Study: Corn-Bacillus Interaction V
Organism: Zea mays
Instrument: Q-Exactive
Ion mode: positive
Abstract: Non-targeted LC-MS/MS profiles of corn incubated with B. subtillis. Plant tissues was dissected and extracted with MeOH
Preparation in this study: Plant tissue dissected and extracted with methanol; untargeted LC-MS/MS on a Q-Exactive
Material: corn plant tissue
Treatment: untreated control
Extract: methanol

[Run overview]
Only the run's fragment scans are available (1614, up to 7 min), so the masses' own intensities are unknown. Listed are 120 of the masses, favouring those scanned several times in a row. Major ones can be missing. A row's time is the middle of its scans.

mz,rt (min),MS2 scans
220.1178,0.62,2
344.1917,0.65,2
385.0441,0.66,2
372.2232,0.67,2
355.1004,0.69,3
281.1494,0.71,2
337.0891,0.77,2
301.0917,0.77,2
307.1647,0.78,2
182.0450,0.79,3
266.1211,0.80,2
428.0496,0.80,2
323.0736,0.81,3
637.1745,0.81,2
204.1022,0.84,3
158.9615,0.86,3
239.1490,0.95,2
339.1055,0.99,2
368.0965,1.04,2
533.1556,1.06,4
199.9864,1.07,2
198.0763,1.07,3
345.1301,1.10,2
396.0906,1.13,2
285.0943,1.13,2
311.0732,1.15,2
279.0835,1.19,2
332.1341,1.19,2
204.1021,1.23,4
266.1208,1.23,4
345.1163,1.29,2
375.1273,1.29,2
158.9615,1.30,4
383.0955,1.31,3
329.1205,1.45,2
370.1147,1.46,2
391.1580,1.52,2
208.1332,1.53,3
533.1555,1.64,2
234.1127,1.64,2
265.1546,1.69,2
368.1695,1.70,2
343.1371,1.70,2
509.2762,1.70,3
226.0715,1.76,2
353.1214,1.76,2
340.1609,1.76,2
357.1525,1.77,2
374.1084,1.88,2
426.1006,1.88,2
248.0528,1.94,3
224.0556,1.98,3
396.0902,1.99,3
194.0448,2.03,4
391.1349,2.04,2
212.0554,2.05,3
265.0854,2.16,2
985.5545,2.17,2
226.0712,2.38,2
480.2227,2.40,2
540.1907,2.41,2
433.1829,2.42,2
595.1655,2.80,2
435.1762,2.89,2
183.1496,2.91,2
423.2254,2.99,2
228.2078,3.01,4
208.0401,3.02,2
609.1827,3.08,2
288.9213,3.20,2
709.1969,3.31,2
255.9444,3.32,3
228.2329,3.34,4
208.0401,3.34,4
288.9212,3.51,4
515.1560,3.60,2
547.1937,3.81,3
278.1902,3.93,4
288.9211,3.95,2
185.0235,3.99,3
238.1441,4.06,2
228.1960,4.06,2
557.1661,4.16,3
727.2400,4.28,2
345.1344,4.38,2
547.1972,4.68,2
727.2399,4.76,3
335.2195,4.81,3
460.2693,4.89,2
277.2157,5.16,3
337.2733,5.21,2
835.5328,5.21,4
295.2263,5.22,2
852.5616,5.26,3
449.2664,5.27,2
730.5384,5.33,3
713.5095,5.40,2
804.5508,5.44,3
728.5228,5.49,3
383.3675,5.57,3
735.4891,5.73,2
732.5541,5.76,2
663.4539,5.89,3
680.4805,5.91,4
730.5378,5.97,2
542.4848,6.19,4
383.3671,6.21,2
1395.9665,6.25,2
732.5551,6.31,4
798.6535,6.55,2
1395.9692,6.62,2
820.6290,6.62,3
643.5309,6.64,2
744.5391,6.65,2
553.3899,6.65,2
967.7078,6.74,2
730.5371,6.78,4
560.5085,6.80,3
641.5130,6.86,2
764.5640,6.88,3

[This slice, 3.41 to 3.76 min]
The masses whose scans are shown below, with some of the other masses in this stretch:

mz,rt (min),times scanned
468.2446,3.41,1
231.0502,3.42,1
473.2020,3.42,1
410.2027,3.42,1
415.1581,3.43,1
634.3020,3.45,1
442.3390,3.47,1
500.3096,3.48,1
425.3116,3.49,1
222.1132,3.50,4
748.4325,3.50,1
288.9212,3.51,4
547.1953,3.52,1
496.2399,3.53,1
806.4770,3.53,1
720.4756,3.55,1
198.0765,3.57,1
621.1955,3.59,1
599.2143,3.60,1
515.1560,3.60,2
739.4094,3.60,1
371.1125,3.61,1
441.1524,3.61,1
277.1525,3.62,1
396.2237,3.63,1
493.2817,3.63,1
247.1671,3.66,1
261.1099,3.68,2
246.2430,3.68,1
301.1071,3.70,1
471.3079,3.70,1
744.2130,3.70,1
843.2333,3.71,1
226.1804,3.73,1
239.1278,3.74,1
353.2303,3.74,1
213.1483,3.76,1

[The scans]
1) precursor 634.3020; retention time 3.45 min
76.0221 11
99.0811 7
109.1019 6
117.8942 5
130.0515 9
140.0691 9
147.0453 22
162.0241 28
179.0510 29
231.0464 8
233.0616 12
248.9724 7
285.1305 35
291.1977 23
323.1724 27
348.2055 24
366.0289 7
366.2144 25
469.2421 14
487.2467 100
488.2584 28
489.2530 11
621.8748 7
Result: Ion C28H48N3O11S+, likely [M+H]+ of C28H47N3O11S; structure open. This scan alone may not settle the call. Estimated probability 0.71.
Chance of each structure for C28H47N3O11S [M+H]+:
  CCCCCC(O)C=CC1C(SCC(NC(=O)CCC(N)C(=O)O)C(=O)NCC(=O)O)CC(O)C1CC(O)CCC(=O)O (in silico), p=11%
  other, p=89%
Assigned peaks:
  76.0221 = C2H6NS+
  99.0811 = C6H11O+
  109.1019 = C8H13+
  162.0241 = C8H6N2S+•
  179.0510 = C8H9N3S+•
  233.0616 = C4H13N2O9+
  348.2055 = C22H26N3O+
  366.2144 = C16H32NO8+

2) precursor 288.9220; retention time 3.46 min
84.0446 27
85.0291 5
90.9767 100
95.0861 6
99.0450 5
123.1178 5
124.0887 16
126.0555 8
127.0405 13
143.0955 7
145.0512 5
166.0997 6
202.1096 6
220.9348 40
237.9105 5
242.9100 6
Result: Likely inorganic or metal-containing ion. This scan alone may not settle the call. Estimated probability 0.78.

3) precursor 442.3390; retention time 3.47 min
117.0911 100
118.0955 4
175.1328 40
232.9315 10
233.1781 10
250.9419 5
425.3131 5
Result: [M+NH4]+ of C21H44O8, probably PPG (7), CC(O)COC(C)COC(C)COC(C)COC(C)COC(C)COC(C)CO. Estimated probability 0.73. Likely class: Organooxygen compounds.
Chance of each structure for C21H44O8 [M+NH4]+:
  PPG (7), CC(O)COC(C)COC(C)COC(C)COC(C)COC(C)COC(C)CO, p=73%
  CC(O)COCC(C)OCC(C)OCC(C)OCC(C)OCC(C)OCC(C)O, p=4%
  other, p=23%
Assigned peaks:
  117.0911 = C6H13O2+
  175.1328 = C9H19O3+
  233.1781 = C15H23NO+•
  425.3131 = C21H45O8+ (NH3 lost)

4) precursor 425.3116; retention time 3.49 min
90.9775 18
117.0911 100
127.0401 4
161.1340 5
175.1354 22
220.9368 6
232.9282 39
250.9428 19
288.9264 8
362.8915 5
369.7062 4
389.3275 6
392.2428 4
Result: Comes out with scan 3, and together they fit one molecule, C21H44O8, as [M+NH4]+ there and [M+H]+ here. [M+H]+ of C21H44O8; best candidate, uncertain: PPG (7), CC(O)COC(C)COC(C)COC(C)COC(C)COC(C)COC(C)CO. Estimated probability 0.64. Likely class: Organooxygen compounds. This scan alone may not settle the call.
Chance of each structure for C21H44O8 [M+H]+:
  PPG (7), CC(O)COC(C)COC(C)COC(C)COC(C)COC(C)COC(C)CO, p=64%
  CC(O)COCC(C)OCC(C)OCC(C)OCC(C)OCC(C)OCC(C)O, p=7%
  OCCCOCCCOCCCOCCCOCCCOCCCOCCCO, p=6%
  other, p=23%
Assigned peaks:
  117.0911 = C6H13O2+

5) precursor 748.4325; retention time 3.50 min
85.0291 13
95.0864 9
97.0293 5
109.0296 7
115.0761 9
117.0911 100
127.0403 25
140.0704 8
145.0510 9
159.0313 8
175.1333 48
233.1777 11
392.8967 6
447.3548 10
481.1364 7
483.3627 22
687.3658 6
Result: Small ions: 115.0761 C6H11O2+, 97.0293 C5H5O2+, 95.0864 C7H11+, 85.0291 C4H5O2+. No confident formula. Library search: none.

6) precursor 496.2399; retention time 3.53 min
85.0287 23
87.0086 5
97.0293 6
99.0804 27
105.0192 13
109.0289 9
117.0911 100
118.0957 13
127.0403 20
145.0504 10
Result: Ion C21H38NO12+, likely [M+NH4]+ of C21H34O12; structure open. Estimated probability 0.86.
Assigned peaks:
  85.0287 = C4H5O2+
  87.0086 = C3H3O3+
  97.0293 = C5H5O2+
  99.0804 = C6H11O+
  105.0192 = C3H5O4+
  109.0289 = C6H5O2+
  117.0911 = C6H13O2+
  145.0504 = C6H9O4+

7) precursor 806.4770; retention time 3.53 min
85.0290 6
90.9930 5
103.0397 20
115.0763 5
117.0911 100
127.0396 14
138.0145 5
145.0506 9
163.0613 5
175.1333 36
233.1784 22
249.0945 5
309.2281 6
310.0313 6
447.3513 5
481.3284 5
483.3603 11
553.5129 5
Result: Small ions: 127.0396 C6H7O3+, 115.0763 C6H11O2+, 103.0397 C4H7O3+, 85.0290 C4H5O2+. No confident formula. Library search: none.

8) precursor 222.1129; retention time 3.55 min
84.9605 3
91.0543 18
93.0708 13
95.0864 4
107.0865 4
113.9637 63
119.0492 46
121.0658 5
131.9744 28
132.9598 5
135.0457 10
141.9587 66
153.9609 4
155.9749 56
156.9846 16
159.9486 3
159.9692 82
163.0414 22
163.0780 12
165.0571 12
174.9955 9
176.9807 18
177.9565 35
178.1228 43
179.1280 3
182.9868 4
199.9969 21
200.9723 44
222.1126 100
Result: Best ion formula, uncertain: C12H16NO3+. This scan alone may not settle the call. Some main peaks are unassigned, so the spectrum may be mixed.

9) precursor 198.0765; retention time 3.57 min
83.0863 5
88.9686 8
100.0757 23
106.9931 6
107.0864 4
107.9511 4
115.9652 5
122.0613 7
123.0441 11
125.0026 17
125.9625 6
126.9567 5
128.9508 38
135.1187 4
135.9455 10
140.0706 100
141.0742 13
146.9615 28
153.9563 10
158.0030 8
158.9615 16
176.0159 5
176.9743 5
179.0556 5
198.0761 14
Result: Best ion formula, uncertain: C9H12NO4+. The call may need more than this one scan. Estimated probability 0.76.
Chance of each structure for C9H11NO4 [M+H]+:
  2-hydroxy-N-(2-hydroxy-4-methoxyphenyl)acetamide, COc1ccc(NC(=O)CO)c(O)c1, p=12%
  other, p=88%
Assigned peaks:
  83.0863 = C6H11+
  100.0757 = C5H10NO+ (C4H2O3 lost)
  107.0864 = C8H11+ (CHNO4 lost)
  123.0441 = C7H7O2+ (C2H5NO2 lost)
  140.0706 = C7H10NO2+ (C2H2O2 lost)
  198.0761 = precursor

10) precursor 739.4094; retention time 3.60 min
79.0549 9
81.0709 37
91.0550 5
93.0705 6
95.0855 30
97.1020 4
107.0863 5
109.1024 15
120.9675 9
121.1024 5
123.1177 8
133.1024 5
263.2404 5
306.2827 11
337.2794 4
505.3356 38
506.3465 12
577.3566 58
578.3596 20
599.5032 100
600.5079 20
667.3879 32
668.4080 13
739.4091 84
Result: Losses from the precursor: C6H10O5 to 577.3566. Small ions: 123.1177 C9H15+, 95.0855 C7H11+, 93.0705 C7H9+, 81.0709 C6H9+, 79.0549 C6H7+. No confident formula. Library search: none.

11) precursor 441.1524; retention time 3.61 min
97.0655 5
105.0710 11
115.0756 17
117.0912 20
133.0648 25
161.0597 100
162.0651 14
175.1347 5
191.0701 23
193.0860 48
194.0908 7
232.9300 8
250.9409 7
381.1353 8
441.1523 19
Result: Best ion formula, uncertain: C19H30KO9+. This ion alone may not settle the call. Estimated probability 0.64.
Assigned peaks:
  97.0655 = C6H9O+
  115.0756 = C6H11O2+
  117.0912 = C6H13O2+
  133.0648 = C9H9O+
  161.0597 = C10H9O2+
  191.0701 = C11H11O3+
  193.0860 = C11H13O3+
  441.1523 = precursor

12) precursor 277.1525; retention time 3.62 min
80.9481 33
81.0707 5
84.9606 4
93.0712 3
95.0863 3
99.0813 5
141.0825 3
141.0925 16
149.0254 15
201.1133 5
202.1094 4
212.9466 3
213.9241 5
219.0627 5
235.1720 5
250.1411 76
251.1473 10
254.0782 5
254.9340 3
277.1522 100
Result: Losses from the precursor: HCN to 250.1411. Small ions: 99.0813 C6H11O+, 81.0707 C6H9+. No confident formula. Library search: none.

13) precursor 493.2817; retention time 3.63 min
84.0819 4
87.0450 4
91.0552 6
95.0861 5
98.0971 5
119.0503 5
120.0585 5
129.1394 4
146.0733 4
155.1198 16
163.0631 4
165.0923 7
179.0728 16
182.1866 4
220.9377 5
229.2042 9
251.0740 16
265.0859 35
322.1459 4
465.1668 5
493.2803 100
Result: Tentatively O=C1C2c3cc(ccc3OC2c2ccc(O)cc2)C2CC(O)=NCCCN1CCCCNCCCN2 or a related isomer (C28H36N4O4, [M+H]+). Estimated probability 0.51. Likely class: 2-arylbenzofuran flavonoids.
Chance of each structure for C28H36N4O4 [M+H]+:
  O=C1C2c3cc(ccc3OC2c2ccc(O)cc2)C2CC(O)=NCCCN1CCCCNCCCN2, p=37%
  O=C1CC2NCCCCNCCCN(CCCN1)C(=O)C1c3cc2ccc3OC1c1ccc(O)cc1, p=8%
  O=C1CC2NCCCNCCCCN(CCCN1)C(=O)C=Cc1ccc(O)c(c1)Oc1ccc2cc1, p=8%
  O=C1CC2NCCCNCCCCN(CCCN1)C(=O)C1c3c(cccc32)OC1c1ccc(O)cc1, p=6%
  other, p=41%
Assigned peaks:
  87.0450 = C4H7O2+
  91.0552 = C7H7+
  95.0861 = C7H11+
  98.0971 = C6H12N+
  129.1394 = C7H17N2+
  146.0733 = C10H10O+•
  163.0631 = C9H9NO2+•
  179.0728 = C13H9N+•
  265.0859 = C17H13O3+
  322.1459 = C20H20NO3+
  493.2803 = precursor

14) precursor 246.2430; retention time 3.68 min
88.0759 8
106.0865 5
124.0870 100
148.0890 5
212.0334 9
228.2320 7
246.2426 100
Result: Ion formula C14H32NO2+; adduct and structure open.

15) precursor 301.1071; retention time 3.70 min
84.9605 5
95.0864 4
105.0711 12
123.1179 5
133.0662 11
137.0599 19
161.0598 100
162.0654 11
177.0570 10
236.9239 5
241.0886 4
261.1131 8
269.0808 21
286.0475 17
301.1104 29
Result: Ion C17H17O5+, likely [M+H]+ of C17H16O5; structure open. Estimated probability 0.75.
Assigned peaks:
  95.0864 = C7H11+
  137.0599 = C8H9O2+
  161.0598 = C10H9O2+
  269.0808 = C16H13O4+ (CH4O lost)
  301.1104 = precursor

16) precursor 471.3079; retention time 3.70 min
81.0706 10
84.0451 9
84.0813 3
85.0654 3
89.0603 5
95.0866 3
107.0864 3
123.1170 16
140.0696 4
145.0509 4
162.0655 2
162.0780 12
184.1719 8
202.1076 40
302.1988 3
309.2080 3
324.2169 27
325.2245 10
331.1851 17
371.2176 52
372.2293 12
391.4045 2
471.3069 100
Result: Best ion formula, uncertain: C24H43N2O7+. Estimated probability 0.78.
Assigned peaks:
  81.0706 = C6H9+
  84.0451 = C4H6NO+
  84.0813 = C5H10N+
  85.0654 = C5H9O+
  95.0866 = C7H11+
  107.0864 = C8H11+
  123.1170 = C9H15+
  140.0696 = C7H10NO2+
  162.0780 = C9H10N2O+•
  202.1076 = C9H16NO4+
  309.2080 = C18H29O4+
  324.2169 = C18H30NO4+
  325.2245 = C18H31NO4+•
  331.1851 = C15H27N2O6+
  371.2176 = C18H31N2O6+
  372.2293 = C23H32O4+•
  471.3069 = precursor

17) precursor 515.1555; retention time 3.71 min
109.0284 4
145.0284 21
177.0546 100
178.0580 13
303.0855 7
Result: Ion C26H27O11+, likely [M+H]+ of C26H26O11; structure open. Estimated probability 0.71. Likely class: Cinnamic acids and derivatives.
Chance of each structure for C26H28O12 [M+H-H2O]+:
  COc1cc(C=CC(=O)OC2C(O)C(O)C(O)C(OC(=O)C=Cc3ccc(O)c(OC)c3)C2O)ccc1O, p=9%
  COc1cc(C=CC(=O)OC2C(O)C(O)C(OC(=O)C=Cc3ccc(O)c(OC)c3)C(O)C2O)ccc1O, p=6%
  other, p=85%
Assigned peaks:
  109.0284 = C6H5O2+
  145.0284 = C9H5O2+
  177.0546 = C10H9O3+
  303.0855 = C16H15O6+

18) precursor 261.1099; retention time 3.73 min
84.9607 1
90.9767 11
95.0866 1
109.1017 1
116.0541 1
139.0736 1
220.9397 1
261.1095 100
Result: Ion formula C13H18NaO4+; adduct and structure open. This ion alone may not settle the call.

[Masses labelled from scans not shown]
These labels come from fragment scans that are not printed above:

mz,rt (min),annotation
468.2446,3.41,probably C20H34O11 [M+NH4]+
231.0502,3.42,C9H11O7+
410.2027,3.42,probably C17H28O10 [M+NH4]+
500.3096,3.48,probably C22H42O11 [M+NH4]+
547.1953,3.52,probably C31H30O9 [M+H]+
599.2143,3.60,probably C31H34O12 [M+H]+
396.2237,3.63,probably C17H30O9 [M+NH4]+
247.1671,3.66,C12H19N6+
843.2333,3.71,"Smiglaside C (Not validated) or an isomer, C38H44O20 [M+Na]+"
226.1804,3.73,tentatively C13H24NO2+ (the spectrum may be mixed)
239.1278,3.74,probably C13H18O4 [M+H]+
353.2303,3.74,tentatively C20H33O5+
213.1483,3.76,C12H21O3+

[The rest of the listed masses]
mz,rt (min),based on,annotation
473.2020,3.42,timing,probably [M+Na]+ of the molecule that gives 468.2446 (C20H34O11)
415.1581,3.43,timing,probably [M+Na]+ of the molecule that gives 410.2027 (C17H28O10)
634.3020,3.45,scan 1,probably C28H47N3O11S [M+H]+
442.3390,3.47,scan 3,"likely PPG (7), C21H44O8 [M+NH4]+, usually a lab contaminant"
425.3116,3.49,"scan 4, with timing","probably [M+H]+ of the molecule that gives 442.3390 (likely PPG (7)), usually a lab contaminant"
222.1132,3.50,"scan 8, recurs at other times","tentatively C12H16NO3+ (the spectrum may be mixed) (perhaps background, or a peak's tail)"
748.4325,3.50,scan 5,unlabelled
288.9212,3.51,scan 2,probably an inorganic or metal-containing ion
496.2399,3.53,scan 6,probably C21H34O12 [M+NH4]+
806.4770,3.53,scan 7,unlabelled
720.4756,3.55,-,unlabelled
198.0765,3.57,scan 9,tentatively C9H12NO4+
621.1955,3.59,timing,probably [M+Na]+ of the molecule that gives 599.2143 (C31H34O12)
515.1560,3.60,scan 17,probably C26H26O11 [M+H]+
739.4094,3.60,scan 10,unlabelled
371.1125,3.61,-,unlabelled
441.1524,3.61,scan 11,tentatively C19H30KO9+
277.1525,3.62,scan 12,unlabelled
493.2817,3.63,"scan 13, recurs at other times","tentatively O=C1C2c3cc(ccc3OC2c2ccc(O)cc2)C2CC(O)=NCCCN1CCCCNCCCN2 or an isomer, C28H36N4O4 [M+H]+ (perhaps background, or a peak's tail)"
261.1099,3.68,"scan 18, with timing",probably [M+Na]+ of the molecule that gives 239.1278 (C13H18O4)
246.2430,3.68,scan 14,probably C14H32NO2+
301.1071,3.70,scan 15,probably C17H16O5 [M+H]+
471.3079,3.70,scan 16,tentatively C24H43N2O7+
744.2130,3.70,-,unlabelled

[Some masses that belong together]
- At 3.41 min, 2 masses probably come from one molecule, C20H34O11: 468.2446 [M+NH4]+ and 473.2020 [M+Na]+.
- At 3.42 min, 2 masses probably come from one molecule, C17H28O10: 410.2027 [M+NH4]+ and 415.1581 [M+Na]+.
- At 3.47 min, 2 masses probably come from one molecule, likely PPG (7) (C21H44O8), usually a lab contaminant: 442.3390 [M+NH4]+ and 425.3116 [M+H]+.
- At 3.60 min, 2 masses probably come from one molecule, C31H34O12: 599.2143 [M+H]+ and 621.1955 [M+Na]+.
- At 3.74 min, 2 masses probably come from one molecule, C13H18O4: 239.1278 [M+H]+ and 261.1099 [M+Na]+.